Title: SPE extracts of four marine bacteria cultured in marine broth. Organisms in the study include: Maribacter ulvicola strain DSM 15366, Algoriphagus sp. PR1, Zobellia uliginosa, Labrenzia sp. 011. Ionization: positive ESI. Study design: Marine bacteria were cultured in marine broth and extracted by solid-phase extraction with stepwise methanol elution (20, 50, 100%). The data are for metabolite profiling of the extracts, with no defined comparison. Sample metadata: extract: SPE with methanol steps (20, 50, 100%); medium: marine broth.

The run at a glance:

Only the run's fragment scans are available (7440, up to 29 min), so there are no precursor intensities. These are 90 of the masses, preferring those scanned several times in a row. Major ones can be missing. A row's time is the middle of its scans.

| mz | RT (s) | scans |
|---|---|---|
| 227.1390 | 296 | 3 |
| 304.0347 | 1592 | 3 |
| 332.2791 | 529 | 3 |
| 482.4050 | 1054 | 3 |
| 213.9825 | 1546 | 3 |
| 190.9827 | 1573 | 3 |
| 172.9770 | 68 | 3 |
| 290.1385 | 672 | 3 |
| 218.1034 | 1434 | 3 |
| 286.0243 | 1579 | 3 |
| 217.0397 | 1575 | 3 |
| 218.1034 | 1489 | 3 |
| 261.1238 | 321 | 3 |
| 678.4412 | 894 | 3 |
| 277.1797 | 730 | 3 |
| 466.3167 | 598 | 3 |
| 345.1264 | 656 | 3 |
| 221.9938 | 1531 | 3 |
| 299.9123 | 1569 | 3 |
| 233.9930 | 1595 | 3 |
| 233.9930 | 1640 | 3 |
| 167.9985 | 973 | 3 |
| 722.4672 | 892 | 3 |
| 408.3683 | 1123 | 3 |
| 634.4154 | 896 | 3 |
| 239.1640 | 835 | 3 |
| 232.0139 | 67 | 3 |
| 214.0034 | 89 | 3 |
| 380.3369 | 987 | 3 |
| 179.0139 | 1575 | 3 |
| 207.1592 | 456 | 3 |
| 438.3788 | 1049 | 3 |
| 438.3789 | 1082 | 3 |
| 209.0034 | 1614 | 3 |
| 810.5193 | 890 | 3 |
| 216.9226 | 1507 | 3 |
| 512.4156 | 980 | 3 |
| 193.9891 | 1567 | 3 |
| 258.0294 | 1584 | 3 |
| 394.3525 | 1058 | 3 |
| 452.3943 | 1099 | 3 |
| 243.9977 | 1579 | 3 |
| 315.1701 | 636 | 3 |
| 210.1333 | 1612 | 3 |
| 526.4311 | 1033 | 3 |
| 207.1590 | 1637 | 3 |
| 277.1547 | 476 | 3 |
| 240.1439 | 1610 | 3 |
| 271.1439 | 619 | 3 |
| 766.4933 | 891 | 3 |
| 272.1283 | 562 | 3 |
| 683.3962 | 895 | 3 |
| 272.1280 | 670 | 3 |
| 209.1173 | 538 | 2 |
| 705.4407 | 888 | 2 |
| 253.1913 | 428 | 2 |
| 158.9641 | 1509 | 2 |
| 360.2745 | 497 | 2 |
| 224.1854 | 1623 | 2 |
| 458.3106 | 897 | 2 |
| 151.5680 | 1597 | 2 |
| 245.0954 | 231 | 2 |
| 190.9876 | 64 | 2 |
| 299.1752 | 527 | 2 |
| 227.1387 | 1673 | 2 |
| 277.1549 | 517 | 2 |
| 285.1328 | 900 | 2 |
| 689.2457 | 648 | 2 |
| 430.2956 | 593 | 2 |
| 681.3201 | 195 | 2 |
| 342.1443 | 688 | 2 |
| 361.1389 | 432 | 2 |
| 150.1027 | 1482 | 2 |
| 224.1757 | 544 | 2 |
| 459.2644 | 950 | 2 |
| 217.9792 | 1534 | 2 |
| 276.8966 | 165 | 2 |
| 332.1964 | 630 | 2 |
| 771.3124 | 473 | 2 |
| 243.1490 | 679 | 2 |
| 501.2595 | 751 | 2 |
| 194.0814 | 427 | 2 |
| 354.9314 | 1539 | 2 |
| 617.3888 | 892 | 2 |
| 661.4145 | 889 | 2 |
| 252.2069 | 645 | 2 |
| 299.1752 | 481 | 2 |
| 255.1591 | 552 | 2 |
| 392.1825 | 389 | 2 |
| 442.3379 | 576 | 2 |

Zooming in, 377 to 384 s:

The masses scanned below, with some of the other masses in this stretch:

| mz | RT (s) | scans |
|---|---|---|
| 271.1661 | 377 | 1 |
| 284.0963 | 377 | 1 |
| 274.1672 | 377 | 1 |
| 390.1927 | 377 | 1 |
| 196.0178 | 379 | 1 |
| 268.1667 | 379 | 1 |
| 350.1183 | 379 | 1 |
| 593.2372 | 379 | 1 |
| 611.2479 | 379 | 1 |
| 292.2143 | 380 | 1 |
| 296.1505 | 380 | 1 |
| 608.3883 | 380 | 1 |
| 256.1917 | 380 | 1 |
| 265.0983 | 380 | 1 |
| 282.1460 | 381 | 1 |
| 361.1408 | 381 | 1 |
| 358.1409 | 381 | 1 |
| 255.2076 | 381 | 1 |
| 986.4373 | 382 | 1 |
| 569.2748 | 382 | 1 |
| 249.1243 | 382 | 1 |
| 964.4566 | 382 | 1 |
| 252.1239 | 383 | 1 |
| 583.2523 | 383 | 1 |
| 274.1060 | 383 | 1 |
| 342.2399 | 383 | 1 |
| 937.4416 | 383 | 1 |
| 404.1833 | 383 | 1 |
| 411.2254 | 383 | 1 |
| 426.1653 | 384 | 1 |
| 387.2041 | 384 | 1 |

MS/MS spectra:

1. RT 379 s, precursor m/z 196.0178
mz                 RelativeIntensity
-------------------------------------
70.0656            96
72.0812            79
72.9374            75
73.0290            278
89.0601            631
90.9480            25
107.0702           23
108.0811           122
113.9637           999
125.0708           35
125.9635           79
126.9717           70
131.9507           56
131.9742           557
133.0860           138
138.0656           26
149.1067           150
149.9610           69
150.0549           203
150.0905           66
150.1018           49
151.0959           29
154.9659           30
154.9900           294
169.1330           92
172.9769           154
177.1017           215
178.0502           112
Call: Reads as iron adduct ion (FeC6H10N3O+).

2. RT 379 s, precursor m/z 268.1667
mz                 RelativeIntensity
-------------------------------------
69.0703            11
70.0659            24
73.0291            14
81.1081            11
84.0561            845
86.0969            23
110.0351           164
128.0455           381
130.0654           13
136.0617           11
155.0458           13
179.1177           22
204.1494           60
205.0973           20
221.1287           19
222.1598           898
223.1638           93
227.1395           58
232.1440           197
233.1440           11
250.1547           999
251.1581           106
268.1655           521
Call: Ion formula probably C13H22N3O3+.
Possible structures for C13H21N3O3 [M+H]+ (probability): CC(CCCCCCC(=O)c1nc[nH]c1N)C(=O)O (in silico) 0.10 | not listed 0.90

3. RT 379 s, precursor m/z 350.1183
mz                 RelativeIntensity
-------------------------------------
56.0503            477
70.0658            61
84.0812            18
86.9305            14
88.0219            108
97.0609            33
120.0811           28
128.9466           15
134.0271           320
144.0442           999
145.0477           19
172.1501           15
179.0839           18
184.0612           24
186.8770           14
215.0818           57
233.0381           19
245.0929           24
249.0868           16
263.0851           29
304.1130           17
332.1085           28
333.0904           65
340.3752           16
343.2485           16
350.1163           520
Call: Low-mass fragments fit 70.0658 C4H8N+, 56.0503 C3H6N+. Ranked ion formulas (unconfirmed): C16H20N3O4S+, score 0.47. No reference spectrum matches.

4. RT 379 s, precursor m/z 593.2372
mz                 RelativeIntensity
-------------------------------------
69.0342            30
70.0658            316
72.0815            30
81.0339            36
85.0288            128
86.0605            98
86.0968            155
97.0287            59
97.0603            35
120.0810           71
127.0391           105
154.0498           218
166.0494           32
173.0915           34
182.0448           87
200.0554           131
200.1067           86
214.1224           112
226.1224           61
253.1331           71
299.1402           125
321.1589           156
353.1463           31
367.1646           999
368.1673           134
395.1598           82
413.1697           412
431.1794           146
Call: Low-mass fragments fit 127.0391 C6H7O3+, 86.0968 C5H12N+, 86.0605 C4H8NO+, 85.0288 C4H5O2+, 70.0658 C4H8N+. Possible markers: 86.0968 (leucine or isoleucine immonium), 70.0658 (proline immonium). No confident formula. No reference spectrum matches.

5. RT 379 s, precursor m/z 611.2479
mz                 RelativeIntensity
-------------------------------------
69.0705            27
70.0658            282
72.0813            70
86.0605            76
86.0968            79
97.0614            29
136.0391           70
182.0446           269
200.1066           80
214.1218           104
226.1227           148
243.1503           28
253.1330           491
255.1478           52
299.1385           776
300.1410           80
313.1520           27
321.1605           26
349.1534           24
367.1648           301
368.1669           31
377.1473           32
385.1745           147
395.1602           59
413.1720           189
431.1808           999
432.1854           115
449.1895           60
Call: Low-mass fragments fit 86.0968 C5H12N+, 86.0605 C4H8NO+, 72.0813 C4H10N+, 70.0658 C4H8N+. Possible markers: 70.0658 (proline immonium). No confident formula. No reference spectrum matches.

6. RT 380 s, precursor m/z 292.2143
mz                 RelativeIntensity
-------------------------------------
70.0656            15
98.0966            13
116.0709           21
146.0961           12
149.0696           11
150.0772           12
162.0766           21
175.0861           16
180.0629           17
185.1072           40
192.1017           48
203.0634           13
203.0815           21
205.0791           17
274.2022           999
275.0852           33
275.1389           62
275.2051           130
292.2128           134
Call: No confident formula. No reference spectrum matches.

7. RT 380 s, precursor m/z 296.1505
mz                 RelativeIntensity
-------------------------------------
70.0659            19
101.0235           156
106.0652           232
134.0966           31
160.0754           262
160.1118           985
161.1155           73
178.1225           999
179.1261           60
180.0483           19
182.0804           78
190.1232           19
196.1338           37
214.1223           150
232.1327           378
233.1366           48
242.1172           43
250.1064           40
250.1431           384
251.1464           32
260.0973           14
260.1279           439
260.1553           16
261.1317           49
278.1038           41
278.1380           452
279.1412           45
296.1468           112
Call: Ion formula probably C15H22NO5+.

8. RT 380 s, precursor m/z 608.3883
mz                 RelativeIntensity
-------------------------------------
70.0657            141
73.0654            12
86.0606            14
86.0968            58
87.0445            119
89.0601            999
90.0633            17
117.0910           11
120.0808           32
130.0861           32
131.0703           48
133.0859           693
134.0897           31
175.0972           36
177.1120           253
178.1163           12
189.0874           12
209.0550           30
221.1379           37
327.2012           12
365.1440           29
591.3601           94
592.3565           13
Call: Ion formula C26H58NO14+; adduct and structure open.

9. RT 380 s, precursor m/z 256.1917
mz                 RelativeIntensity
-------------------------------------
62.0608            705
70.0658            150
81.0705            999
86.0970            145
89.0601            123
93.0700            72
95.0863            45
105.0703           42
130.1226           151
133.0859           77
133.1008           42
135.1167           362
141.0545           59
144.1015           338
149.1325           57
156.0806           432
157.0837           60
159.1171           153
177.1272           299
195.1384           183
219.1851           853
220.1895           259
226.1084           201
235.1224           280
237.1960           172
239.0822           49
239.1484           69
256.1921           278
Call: Low-mass fragments fit 135.1167 C10H15+, 86.0970 C5H12N+, 81.0705 C6H9+, 70.0658 C4H8N+, 62.0608 C2H8NO+. No confident formula. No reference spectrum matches.

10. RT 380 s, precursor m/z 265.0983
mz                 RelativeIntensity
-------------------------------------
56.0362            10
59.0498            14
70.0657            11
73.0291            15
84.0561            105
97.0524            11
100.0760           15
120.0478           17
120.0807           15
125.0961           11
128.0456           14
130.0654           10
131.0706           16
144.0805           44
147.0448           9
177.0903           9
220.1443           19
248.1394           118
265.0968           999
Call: Low-mass fragments fit 144.0805 C10H10N+, 100.0760 C5H10NO+, 73.0291 C3H5O2+, 70.0657 C4H8N+, 59.0498 C3H7O+. No confident formula. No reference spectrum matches.

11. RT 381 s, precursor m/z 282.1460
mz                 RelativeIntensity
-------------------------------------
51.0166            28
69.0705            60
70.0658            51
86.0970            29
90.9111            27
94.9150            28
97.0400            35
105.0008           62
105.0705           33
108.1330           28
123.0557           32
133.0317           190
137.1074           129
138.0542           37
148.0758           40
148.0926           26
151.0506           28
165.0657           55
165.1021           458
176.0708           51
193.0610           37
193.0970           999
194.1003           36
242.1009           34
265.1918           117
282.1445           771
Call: Low-mass fragments fit 137.1074 C8H13N2+, 70.0658 C4H8N+, 69.0705 C5H9+. No confident formula. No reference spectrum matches.

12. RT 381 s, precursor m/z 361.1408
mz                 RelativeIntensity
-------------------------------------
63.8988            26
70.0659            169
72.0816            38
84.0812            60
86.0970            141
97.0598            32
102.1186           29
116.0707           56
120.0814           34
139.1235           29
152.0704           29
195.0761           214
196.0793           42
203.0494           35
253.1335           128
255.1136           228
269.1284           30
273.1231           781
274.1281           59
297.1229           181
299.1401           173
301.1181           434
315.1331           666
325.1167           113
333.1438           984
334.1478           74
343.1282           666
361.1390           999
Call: Ion C18H21N2O6+, likely [M+H]+ of C18H20N2O6; structure open.

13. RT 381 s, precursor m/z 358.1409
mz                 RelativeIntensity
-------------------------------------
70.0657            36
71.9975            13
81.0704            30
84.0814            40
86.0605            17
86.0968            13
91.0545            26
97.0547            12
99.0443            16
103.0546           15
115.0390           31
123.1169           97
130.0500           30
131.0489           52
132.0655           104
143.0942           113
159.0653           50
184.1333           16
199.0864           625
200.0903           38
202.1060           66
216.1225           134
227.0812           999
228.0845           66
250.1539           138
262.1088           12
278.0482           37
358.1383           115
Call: Low-mass fragments fit 132.0655 C5H10NO3+, 123.1169 C9H15+. No confident formula. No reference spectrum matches.

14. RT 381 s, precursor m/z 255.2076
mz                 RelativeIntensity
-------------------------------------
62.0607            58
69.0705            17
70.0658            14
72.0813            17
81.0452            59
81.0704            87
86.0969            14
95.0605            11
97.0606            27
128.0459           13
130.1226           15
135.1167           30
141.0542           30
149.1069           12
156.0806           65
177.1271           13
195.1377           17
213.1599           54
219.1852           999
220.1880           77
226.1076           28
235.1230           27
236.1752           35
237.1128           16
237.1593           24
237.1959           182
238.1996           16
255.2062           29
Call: Neutral losses: H2O to 237.1959. Low-mass fragments fit 81.0704 C6H9+, 81.0452 C4H5N2+, 62.0607 C2H8NO+. Ranked ion formulas (unconfirmed): C14H27N2O2+, score 0.84. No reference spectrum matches.

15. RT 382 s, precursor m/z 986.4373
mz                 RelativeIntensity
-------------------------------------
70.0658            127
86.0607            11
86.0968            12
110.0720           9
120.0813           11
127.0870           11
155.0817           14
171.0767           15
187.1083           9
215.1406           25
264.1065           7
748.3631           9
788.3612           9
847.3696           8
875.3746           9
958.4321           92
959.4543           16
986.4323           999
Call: Low-mass fragments fit 155.0817 C7H11N2O2+, 127.0870 C6H11N2O+, 120.0813 C8H10N+, 86.0968 C5H12N+, 70.0658 C4H8N+. Possible markers: 70.0658 (proline immonium). No confident formula. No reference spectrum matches.

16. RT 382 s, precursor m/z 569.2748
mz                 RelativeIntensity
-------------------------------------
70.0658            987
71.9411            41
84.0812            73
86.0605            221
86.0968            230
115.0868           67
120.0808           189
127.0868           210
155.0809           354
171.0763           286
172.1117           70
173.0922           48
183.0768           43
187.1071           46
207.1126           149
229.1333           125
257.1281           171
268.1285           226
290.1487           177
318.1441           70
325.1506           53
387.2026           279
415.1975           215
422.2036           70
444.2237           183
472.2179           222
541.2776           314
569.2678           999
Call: Neutral losses: CO to 541.2776. Low-mass fragments fit 171.0763 C7H11N2O3+, 127.0868 C6H11N2O+, 86.0968 C5H12N+, 86.0605 C4H8NO+, 70.0658 C4H8N+. Possible markers: 86.0968 (leucine or isoleucine immonium), 70.0658 (proline immonium). No confident formula. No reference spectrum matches.

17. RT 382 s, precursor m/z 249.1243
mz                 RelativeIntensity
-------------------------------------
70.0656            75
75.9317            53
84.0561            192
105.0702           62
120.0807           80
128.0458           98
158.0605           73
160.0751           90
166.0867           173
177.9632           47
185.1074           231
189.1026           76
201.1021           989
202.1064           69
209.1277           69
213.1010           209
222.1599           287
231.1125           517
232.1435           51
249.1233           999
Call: Neutral losses: H2O to 231.1125, CH2O2 + H2O to 185.1074. Low-mass fragments fit 120.0807 C8H10N+, 105.0702 C8H9+, 70.0656 C4H8N+. Ranked ion formulas (unconfirmed): C13H17N2O3+, score 0.83. Top candidate: [M+H]+ of C13H16N2O3. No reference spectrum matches.

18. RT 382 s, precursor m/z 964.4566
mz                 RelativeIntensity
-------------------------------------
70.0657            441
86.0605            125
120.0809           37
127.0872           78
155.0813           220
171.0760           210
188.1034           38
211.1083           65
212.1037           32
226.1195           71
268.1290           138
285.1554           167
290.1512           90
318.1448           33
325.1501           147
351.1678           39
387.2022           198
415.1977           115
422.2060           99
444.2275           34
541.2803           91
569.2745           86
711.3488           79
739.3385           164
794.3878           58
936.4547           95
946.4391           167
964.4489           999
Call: Low-mass fragments fit 171.0760 C7H11N2O3+, 127.0872 C6H11N2O+, 120.0809 C8H10N+, 86.0605 C4H8NO+, 70.0657 C4H8N+. Possible markers: 70.0657 (proline immonium). No confident formula. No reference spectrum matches.

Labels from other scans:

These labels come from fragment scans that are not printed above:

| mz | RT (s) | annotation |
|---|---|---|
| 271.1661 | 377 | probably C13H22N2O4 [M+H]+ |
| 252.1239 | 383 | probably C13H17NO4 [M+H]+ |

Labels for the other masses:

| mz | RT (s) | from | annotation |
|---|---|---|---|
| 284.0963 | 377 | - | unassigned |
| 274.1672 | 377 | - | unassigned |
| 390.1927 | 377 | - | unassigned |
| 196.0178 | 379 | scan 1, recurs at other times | probably an iron adduct ion (perhaps background, or a peak's tail) |
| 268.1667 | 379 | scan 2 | tentatively C13H22N3O3+ |
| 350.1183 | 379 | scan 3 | unassigned |
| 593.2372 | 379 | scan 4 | unassigned |
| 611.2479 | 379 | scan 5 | unassigned |
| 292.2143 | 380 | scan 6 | unassigned |
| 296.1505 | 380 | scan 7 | tentatively C15H22NO5+ |
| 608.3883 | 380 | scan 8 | C26H58NO14+ |
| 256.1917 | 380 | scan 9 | unassigned |
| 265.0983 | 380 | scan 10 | unassigned |
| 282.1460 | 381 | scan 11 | unassigned |
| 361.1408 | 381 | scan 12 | probably C18H20N2O6 [M+H]+ |
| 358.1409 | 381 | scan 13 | unassigned |
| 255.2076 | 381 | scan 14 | unassigned |
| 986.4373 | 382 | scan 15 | unassigned |
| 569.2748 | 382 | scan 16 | unassigned |
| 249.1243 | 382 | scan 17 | unassigned |
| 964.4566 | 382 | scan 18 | unassigned |
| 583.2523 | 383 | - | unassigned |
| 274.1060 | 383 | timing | probably [M+Na]+ of the molecule that gives 252.1239 (C13H17NO4) |
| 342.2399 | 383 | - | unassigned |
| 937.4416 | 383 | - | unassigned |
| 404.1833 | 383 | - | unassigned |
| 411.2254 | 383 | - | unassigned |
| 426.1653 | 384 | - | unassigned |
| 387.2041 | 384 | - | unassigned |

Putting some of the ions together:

- At 383 s, 2 masses probably come from one molecule, C13H17NO4: 252.1239 [M+H]+ and 274.1060 [M+Na]+.